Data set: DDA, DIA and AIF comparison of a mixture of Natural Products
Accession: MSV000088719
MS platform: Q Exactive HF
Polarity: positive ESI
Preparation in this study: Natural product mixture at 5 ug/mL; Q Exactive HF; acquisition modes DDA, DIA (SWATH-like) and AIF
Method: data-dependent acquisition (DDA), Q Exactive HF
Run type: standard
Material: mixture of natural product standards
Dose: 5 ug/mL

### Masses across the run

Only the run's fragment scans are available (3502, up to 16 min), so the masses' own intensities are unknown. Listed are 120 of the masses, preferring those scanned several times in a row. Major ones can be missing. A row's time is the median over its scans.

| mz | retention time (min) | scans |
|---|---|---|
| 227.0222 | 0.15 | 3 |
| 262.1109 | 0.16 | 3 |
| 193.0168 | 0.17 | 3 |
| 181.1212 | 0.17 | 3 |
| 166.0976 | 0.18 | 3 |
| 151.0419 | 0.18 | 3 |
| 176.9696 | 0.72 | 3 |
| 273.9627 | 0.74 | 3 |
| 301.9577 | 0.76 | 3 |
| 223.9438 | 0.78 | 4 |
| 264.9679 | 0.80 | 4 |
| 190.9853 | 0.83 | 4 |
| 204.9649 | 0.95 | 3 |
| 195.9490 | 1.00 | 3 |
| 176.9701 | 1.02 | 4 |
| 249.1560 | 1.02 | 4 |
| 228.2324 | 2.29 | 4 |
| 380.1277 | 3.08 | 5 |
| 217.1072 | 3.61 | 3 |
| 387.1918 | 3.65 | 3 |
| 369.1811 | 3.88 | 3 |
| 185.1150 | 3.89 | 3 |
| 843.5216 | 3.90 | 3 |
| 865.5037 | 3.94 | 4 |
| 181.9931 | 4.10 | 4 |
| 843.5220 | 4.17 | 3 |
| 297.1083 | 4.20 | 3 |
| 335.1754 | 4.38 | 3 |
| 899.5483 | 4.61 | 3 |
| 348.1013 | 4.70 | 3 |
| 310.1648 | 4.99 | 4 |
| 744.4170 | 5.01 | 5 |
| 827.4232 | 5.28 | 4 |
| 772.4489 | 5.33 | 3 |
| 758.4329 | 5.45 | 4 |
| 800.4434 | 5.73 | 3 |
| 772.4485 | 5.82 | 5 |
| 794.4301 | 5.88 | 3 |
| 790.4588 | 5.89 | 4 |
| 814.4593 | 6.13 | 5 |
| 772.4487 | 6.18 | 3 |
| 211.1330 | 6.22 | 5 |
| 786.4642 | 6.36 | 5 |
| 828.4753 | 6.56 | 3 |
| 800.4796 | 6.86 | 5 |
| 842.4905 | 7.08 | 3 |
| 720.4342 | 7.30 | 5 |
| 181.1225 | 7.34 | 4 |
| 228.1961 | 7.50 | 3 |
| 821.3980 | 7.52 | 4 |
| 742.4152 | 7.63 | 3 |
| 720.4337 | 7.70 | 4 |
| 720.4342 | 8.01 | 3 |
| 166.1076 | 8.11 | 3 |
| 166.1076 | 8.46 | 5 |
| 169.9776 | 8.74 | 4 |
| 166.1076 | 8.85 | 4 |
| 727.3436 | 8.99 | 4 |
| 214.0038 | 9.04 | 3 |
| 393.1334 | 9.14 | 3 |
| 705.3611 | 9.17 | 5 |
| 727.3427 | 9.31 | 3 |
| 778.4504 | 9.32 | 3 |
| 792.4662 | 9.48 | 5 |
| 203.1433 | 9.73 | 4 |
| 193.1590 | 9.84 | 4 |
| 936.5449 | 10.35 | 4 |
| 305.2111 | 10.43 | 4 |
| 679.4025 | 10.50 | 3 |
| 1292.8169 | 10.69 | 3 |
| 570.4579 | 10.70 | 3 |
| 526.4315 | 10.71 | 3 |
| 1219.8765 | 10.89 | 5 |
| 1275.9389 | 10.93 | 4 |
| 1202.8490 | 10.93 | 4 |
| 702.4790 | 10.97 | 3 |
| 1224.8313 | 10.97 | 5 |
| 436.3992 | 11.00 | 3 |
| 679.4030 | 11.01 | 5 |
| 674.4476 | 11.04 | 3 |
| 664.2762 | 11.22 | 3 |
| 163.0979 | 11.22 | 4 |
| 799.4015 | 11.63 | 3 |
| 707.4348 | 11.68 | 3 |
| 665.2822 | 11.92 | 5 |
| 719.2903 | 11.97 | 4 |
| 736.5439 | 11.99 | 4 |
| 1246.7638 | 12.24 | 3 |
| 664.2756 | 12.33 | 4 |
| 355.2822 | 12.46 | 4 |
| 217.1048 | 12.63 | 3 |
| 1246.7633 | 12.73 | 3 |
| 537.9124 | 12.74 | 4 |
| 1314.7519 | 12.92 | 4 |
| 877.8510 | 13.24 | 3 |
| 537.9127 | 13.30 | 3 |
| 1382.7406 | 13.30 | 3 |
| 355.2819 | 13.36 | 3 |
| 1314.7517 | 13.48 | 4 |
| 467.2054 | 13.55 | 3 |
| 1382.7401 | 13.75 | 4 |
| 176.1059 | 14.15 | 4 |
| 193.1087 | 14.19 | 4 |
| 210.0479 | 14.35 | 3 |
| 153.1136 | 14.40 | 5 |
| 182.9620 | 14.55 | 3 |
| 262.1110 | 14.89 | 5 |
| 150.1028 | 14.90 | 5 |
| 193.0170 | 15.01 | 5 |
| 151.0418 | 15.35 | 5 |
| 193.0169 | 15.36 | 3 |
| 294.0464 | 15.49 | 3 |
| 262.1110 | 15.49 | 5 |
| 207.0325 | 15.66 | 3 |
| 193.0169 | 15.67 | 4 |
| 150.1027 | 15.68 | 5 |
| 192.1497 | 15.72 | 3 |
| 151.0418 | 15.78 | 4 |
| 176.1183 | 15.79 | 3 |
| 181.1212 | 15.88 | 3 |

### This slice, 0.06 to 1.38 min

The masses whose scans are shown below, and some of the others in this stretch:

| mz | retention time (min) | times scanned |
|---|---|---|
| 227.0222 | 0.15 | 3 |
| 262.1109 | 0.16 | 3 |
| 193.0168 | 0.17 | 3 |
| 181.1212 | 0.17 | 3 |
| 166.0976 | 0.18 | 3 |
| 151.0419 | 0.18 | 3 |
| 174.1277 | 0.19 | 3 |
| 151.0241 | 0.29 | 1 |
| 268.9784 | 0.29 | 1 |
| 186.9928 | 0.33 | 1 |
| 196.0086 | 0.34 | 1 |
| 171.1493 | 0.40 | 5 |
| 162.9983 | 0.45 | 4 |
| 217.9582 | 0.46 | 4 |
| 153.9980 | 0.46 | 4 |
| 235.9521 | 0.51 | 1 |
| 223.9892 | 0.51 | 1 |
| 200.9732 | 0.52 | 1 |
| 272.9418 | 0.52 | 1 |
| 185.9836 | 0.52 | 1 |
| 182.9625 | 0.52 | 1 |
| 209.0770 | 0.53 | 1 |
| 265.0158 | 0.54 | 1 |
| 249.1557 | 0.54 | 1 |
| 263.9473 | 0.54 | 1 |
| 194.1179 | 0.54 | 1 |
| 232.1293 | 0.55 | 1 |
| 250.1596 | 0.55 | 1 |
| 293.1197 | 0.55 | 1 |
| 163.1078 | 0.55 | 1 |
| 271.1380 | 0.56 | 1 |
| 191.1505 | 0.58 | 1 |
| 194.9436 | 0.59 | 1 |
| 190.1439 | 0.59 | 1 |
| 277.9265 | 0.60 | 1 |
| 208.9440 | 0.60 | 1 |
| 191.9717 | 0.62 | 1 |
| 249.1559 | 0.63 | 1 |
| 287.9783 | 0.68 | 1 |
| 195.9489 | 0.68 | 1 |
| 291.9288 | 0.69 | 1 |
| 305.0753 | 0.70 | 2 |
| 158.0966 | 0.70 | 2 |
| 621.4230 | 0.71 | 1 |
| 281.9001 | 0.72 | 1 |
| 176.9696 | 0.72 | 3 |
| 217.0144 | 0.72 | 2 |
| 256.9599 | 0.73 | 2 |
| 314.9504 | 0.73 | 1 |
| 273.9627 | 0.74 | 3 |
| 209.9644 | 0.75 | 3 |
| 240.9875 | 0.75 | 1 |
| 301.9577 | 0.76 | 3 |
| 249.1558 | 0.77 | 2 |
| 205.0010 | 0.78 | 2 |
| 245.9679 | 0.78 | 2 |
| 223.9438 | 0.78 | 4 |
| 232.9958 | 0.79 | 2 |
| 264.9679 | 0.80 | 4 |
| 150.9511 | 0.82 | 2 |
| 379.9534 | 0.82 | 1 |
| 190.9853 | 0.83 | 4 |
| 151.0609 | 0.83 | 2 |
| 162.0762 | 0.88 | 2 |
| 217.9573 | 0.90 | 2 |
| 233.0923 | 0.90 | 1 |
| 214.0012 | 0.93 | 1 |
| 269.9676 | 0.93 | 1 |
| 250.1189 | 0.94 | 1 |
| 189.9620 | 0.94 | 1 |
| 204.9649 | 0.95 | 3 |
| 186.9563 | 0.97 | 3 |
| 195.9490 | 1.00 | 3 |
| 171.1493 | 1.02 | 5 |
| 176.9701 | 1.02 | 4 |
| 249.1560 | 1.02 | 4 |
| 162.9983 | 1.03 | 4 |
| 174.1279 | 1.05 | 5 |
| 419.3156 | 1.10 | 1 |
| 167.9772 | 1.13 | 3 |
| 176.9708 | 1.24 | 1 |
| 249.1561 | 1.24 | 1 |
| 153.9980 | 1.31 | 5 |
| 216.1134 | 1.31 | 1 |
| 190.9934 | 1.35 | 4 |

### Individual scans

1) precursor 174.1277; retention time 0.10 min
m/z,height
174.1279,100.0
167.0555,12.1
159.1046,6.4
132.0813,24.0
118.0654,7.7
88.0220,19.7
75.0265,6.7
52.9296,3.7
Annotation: Tentatively 2,2,4-Trimethyl-1,2-dihydroquinoline, CC1=CC(C)(C)Nc2ccccc21 or a related isomer (C12H15N, [M+H]+).

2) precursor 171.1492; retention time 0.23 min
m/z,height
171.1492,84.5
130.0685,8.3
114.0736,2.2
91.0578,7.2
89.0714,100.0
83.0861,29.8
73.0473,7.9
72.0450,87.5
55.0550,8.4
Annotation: Likely formula C9H18N2O ([M+H]+, ion C9H19N2O+). (p = 0.89).
Chance of each structure for C9H18N2O [M+H]+: 3-Cyclohexyl-1,1-dimethylurea, CN(C)C(=O)NC1CCCCC1 14%; not listed 86%
Peak formulas, by exact mass: 171.1492: precursor; 89.0714: C3H9N2O+; 83.0861: C6H11+; 72.0450: C3H6NO+; 55.0550: C4H7+

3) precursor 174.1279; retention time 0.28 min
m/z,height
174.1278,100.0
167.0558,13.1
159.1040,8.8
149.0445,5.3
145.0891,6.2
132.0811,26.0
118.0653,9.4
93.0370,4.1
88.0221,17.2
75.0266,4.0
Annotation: Likely 2,2,4-Trimethyl-1,2-dihydroquinoline, CC1=CC(C)(C)Nc2ccccc21 or a close isomer (C12H15N, [M+H]+). (p = 0.70).
Chance of each structure for C12H15N [M+H]+: 2,2,4-Trimethyl-1,2-dihydroquinoline, CC1=CC(C)(C)Nc2ccccc21 41%; not listed 59%
Peak formulas, by exact mass: 174.1278: precursor; 159.1040: C11H13N+•; 145.0891: C10H11N+•; 132.0811: C9H10N+; 118.0653: C8H8N+

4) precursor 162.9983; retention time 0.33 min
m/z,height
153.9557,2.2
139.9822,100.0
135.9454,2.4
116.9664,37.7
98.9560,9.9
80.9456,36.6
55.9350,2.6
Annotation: Reads as inorganic or metal-containing ion. (p = 0.80)

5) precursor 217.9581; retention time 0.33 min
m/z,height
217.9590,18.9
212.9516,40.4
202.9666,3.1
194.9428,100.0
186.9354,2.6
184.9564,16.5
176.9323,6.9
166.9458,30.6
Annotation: Reads as inorganic or metal-containing ion. (p = 0.80)

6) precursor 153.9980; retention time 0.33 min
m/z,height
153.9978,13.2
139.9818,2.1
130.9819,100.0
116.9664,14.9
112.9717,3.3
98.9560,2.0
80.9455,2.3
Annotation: Reads as inorganic or metal-containing ion. (p = 0.80)

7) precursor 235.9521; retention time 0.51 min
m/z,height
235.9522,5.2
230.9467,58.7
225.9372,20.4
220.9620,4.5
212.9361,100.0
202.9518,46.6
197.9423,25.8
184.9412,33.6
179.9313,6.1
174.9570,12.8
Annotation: Reads as inorganic or metal-containing ion. (p = 0.80)

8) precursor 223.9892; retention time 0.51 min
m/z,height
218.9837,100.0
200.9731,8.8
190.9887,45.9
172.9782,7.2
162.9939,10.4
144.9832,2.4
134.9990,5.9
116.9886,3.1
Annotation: Reads as metal adduct ion. (p = 0.58)

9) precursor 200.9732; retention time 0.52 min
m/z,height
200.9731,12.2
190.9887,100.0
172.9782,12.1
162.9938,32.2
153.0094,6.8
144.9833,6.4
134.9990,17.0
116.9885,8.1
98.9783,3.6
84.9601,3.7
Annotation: Likely calcium adduct ion: CaC8H3NO3+. (p = 0.93)

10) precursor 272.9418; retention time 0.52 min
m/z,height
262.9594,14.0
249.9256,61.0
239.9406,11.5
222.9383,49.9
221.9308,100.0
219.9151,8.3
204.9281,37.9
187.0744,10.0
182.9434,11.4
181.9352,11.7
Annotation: Reads as inorganic or metal-containing ion. (p = 0.80)

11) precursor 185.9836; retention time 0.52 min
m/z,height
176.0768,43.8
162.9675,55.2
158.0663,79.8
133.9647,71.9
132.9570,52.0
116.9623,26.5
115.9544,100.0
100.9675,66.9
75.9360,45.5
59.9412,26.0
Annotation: Reads as inorganic or metal-containing ion. (p = 0.80)

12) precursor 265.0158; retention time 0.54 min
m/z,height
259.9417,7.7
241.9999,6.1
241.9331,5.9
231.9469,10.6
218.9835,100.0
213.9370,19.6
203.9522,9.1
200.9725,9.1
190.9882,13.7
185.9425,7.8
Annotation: Reads as inorganic or metal-containing ion. (p = 0.80)

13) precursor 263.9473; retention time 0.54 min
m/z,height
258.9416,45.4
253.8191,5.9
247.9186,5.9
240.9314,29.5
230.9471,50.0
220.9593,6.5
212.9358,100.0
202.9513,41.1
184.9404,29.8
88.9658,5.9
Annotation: Reads as inorganic or metal-containing ion. (p = 0.80)

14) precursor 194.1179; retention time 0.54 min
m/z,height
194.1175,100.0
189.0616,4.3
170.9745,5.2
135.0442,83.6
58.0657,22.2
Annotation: Tentatively (4-carboxyphenyl)methyl-trimethylazanium, C[N+](C)(C)Cc1ccc(C(=O)O)cc1 (C11H16NO2, [M]+). (p = 0.57).
Chance of each structure for C11H16NO2 [M]+: (4-carboxyphenyl)methyl-trimethylazanium, C[N+](C)(C)Cc1ccc(C(=O)O)cc1 57%; (3-carboxyphenyl)methyl-trimethylazanium, C[N+](C)(C)Cc1cccc(C(=O)O)c1 6%; not listed 37%
Peak formulas, by exact mass: 194.1175: precursor; 135.0442: C8H7O2+; 58.0657: C3H8N+

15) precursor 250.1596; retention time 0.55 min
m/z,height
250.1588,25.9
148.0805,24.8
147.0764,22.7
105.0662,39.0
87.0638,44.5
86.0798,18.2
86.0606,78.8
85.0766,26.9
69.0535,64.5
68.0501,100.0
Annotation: [M+H]+ of C9H20N4O4, probably Negamycin, CN(CC(=O)O)NC(=O)CC(N)CC(O)CN. What was isolated is the M+1 isotope of that ion. (p = 0.78)

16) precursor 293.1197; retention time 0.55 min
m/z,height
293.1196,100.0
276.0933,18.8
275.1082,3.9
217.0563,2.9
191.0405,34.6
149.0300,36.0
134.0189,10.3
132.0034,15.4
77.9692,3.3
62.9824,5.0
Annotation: Neutral losses: NH3 to 276.0933, H2O to 275.1082. Tentative formulas, best first: C11H22ClN4OS+ 0.08. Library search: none.

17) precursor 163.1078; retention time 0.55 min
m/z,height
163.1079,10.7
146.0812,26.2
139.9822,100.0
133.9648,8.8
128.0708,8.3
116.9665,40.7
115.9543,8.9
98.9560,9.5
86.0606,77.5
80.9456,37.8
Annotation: Likely formula C6H14N2O3 ([M+H]+, ion C6H15N2O3+). Some main peaks are unassigned, so the spectrum may be mixed.

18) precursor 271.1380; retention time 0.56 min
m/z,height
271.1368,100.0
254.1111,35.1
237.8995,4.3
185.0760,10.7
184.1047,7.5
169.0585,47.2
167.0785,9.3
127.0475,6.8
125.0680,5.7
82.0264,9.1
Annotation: [M+Na]+ of C9H20N4O4, probably Negamycin, CN(CC(=O)O)NC(=O)CC(N)CC(O)CN. (p = 0.75).
Chance of each structure for C9H20N4O4 [M+Na]+: Negamycin, CN(CC(=O)O)NC(=O)CC(N)CC(O)CN 75%; not listed 25%
Peak formulas, by exact mass: 271.1368: precursor; 254.1111: C9H17N3NaO4+; 169.0585: C5H10N2NaO3+; 127.0475: C3H8N2NaO2+; 82.0264: C2H5NNaO+

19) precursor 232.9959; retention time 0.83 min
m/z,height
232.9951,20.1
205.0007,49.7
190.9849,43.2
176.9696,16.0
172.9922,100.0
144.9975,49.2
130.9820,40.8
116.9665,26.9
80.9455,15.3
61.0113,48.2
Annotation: Neutral losses: CO to 205.0007, C2H2O to 190.9849. Formula: undetermined. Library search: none.

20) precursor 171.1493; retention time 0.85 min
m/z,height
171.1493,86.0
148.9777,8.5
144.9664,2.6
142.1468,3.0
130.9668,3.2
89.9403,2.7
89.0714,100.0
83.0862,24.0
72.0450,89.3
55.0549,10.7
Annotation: Likely formula C9H18N2O ([M+H]+, ion C9H19N2O+). (p = 0.90).
Chance of each structure for C9H18N2O [M+H]+: 3-Cyclohexyl-1,1-dimethylurea, CN(C)C(=O)NC1CCCCC1 14%; not listed 86%
Peak formulas, by exact mass: 171.1493: precursor; 89.0714: C3H9N2O+; 83.0862: C6H11+; 72.0450: C3H6NO+; 55.0549: C4H7+

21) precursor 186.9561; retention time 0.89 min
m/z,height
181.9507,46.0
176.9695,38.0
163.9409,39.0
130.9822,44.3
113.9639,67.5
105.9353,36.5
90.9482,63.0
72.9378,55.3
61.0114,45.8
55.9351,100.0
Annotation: Reads as inorganic or metal-containing ion. (p = 0.80)

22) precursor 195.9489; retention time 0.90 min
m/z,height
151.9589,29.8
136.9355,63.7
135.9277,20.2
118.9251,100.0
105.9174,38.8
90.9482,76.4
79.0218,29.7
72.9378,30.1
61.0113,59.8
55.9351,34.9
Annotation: Reads as inorganic or metal-containing ion. (p = 0.80)

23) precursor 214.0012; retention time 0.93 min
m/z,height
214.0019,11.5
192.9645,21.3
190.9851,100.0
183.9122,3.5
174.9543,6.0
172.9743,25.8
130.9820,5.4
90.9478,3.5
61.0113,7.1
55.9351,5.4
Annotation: Reads as inorganic or metal-containing ion. (p = 0.80)

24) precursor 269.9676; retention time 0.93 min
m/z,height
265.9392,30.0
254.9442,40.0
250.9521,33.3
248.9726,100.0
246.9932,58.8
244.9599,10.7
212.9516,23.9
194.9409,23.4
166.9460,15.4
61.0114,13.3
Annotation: Reads as inorganic or metal-containing ion. (p = 0.80)

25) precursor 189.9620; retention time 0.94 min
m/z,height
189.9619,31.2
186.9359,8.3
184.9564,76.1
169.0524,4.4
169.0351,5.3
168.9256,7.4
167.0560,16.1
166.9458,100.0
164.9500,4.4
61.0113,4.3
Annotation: Reads as inorganic or metal-containing ion. (p = 0.80)

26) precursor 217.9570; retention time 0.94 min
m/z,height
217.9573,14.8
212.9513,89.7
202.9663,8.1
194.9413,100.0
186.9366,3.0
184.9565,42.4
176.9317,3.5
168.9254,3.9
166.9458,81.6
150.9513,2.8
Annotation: Reads as inorganic or metal-containing ion. (p = 0.80)

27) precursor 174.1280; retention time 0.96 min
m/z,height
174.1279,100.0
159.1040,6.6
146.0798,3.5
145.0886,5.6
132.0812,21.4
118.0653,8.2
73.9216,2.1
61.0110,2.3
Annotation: Tentatively 2,2,4-Trimethyl-1,2-dihydroquinoline, CC1=CC(C)(C)Nc2ccccc21 (C12H15N, [M+H]+). (p = 0.61).
Chance of each structure for C12H15N [M+H]+: 2,2,4-Trimethyl-1,2-dihydroquinoline, CC1=CC(C)(C)Nc2ccccc21 61%; not listed 39%
Peak formulas, by exact mass: 174.1279: precursor; 159.1040: C11H13N+•; 145.0886: C10H11N+•; 132.0812: C9H10N+; 118.0653: C8H8N+

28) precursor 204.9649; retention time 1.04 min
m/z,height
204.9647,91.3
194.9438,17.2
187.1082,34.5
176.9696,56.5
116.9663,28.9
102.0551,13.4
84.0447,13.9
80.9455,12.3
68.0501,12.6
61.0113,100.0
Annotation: Reads as inorganic or metal-containing ion. This scan alone may not settle the call. (p = 0.78)

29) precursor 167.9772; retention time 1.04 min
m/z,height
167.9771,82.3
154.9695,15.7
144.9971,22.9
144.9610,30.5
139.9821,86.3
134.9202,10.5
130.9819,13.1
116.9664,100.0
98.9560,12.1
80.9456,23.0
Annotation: Reads as inorganic or metal-containing ion. (p = 0.80)

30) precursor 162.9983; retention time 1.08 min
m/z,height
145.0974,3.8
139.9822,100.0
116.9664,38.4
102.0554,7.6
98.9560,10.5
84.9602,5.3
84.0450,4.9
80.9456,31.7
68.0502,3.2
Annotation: Reads as inorganic or metal-containing ion. (p = 0.80)

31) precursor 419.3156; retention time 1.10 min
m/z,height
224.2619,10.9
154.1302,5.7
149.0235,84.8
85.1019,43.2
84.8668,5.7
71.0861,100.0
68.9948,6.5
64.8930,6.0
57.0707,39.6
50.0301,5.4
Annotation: Likely formula C26H42O4 ([M+H]+, ion C26H43O4+). (p = 0.97).
Peak formulas, by exact mass: 149.0235: C8H5O3+; 85.1019: C6H13+; 71.0861: C5H11+; 57.0707: C4H9+

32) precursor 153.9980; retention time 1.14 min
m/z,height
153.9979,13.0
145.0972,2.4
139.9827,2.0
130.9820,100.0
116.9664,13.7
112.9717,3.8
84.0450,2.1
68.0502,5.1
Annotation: Reads as inorganic or metal-containing ion. (p = 0.80)

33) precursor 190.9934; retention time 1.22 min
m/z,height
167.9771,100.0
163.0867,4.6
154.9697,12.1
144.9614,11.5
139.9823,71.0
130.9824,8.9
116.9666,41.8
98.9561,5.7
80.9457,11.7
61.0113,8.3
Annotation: Reads as inorganic or metal-containing ion. (p = 0.80)

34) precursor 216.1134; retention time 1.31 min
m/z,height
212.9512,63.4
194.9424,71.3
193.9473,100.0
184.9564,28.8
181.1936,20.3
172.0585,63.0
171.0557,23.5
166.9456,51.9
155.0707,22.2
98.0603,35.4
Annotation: Neutral losses: C2H7N to 171.0557. Low-mass fragments fit 98.0603 C5H8NO+. Formula: undetermined. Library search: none.

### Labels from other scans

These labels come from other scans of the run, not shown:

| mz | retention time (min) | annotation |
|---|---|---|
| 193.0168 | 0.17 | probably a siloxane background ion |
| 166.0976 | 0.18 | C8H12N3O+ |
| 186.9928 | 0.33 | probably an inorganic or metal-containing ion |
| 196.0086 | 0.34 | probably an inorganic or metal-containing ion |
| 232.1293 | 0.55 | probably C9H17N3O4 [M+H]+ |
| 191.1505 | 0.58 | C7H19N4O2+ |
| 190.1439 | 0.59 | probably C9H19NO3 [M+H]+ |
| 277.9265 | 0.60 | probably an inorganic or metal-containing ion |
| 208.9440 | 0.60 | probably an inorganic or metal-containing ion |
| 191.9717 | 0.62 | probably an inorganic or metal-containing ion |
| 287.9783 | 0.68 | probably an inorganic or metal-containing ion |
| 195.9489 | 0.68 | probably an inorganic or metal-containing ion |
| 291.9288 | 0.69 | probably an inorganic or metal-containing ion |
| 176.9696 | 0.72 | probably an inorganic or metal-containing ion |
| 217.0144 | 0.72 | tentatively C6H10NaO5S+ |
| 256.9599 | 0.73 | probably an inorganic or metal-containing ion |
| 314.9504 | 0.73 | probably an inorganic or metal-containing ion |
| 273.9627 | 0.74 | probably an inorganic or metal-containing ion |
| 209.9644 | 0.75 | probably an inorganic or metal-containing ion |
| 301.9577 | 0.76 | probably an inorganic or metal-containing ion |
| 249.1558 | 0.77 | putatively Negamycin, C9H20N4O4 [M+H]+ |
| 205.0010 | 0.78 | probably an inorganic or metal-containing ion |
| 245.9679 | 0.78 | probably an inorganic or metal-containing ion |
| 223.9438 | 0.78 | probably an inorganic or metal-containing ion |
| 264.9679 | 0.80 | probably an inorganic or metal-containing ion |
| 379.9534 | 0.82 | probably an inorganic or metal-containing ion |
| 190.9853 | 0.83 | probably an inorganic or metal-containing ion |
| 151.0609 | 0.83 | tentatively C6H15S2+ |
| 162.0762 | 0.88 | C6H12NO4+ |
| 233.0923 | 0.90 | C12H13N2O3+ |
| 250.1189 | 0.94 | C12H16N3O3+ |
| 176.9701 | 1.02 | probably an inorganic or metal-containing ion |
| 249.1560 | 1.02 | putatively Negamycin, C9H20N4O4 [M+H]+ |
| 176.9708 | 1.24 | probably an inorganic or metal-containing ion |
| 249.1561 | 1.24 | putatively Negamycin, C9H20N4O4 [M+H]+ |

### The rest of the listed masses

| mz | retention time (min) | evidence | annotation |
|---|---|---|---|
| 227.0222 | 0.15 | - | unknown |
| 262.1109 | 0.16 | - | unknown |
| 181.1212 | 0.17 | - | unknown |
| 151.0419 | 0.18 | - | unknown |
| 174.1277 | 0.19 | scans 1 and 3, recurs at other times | likely 2,2,4-Trimethyl-1,2-dihydroquinoline or an isomer, C12H15N [M+H]+, usually a lab contaminant (perhaps background, or a peak's tail) |
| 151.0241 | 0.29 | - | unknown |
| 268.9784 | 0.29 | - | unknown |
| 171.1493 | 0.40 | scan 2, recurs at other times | probably C9H18N2O [M+H]+ (perhaps background, or a peak's tail) |
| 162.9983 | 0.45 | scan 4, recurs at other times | probably an inorganic or metal-containing ion (perhaps background, or a peak's tail) |
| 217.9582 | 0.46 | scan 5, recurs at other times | probably an inorganic or metal-containing ion (perhaps background, or a peak's tail) |
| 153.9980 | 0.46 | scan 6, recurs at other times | probably an inorganic or metal-containing ion (perhaps background, or a peak's tail) |
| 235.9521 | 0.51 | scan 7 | probably an inorganic or metal-containing ion |
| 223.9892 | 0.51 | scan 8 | probably a metal adduct ion |
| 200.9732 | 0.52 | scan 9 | probably a calcium adduct ion |
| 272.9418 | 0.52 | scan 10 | probably an inorganic or metal-containing ion |
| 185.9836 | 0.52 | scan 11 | probably an inorganic or metal-containing ion |
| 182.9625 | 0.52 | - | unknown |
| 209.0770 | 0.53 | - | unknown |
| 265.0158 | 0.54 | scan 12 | probably an inorganic or metal-containing ion |
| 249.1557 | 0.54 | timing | probably [M+H]+ of the molecule that gives 271.1380 (likely Negamycin) |
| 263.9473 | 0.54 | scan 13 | probably an inorganic or metal-containing ion |
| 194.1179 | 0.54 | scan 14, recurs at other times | tentatively (4-carboxyphenyl)methyl-trimethylazanium, C11H16NO2 [M]+, usually a lab contaminant (perhaps background, or a peak's tail) |
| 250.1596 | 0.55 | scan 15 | perhaps an isotope peak of C9H21N4O4+ |
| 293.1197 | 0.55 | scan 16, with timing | probably [M+2Na-H]+ of the molecule that gives 271.1380 (likely Negamycin) |
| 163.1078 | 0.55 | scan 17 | probably C6H14N2O3 [M+H]+ (the spectrum may be mixed) |
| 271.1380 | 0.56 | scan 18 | likely Negamycin, C9H20N4O4 [M+Na]+ |
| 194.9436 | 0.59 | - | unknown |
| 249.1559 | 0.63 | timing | probably [M+H]+ of the molecule that gives 271.1380 (likely Negamycin) |
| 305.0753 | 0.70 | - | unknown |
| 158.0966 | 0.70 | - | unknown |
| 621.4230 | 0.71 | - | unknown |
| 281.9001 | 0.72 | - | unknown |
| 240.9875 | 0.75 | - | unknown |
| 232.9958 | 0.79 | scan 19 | unknown |
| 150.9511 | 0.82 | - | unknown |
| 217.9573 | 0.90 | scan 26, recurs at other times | probably an inorganic or metal-containing ion (perhaps background, or a peak's tail) |
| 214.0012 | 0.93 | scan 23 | probably an inorganic or metal-containing ion |
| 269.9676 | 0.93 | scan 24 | probably an inorganic or metal-containing ion |
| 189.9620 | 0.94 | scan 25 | probably an inorganic or metal-containing ion |
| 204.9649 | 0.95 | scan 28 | probably an inorganic or metal-containing ion |
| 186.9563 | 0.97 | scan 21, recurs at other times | probably an inorganic or metal-containing ion (perhaps background, or a peak's tail) |
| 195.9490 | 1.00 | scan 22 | probably an inorganic or metal-containing ion |
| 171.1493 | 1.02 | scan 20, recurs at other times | probably C9H18N2O [M+H]+ (perhaps background, or a peak's tail) |
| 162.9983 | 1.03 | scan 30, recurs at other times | probably an inorganic or metal-containing ion (perhaps background, or a peak's tail) |
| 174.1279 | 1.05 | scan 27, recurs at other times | tentatively 2,2,4-Trimethyl-1,2-dihydroquinoline, C12H15N [M+H]+, usually a lab contaminant (perhaps background, or a peak's tail) |
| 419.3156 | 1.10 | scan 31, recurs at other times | probably C26H42O4 [M+H]+ (perhaps background, or a peak's tail) |
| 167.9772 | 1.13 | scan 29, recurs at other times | probably an inorganic or metal-containing ion (perhaps background, or a peak's tail) |
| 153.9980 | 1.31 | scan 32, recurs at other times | probably an inorganic or metal-containing ion (perhaps background, or a peak's tail) |
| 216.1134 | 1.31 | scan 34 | unknown |
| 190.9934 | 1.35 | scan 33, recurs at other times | probably an inorganic or metal-containing ion (perhaps background, or a peak's tail) |

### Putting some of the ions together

- At 0.56 min, 4 masses probably come from one molecule, likely Negamycin (C9H20N4O4): 271.1380 [M+Na]+, 249.1557 [M+H]+, 249.1559 [M+H]+ and 293.1197 [M+2Na-H]+.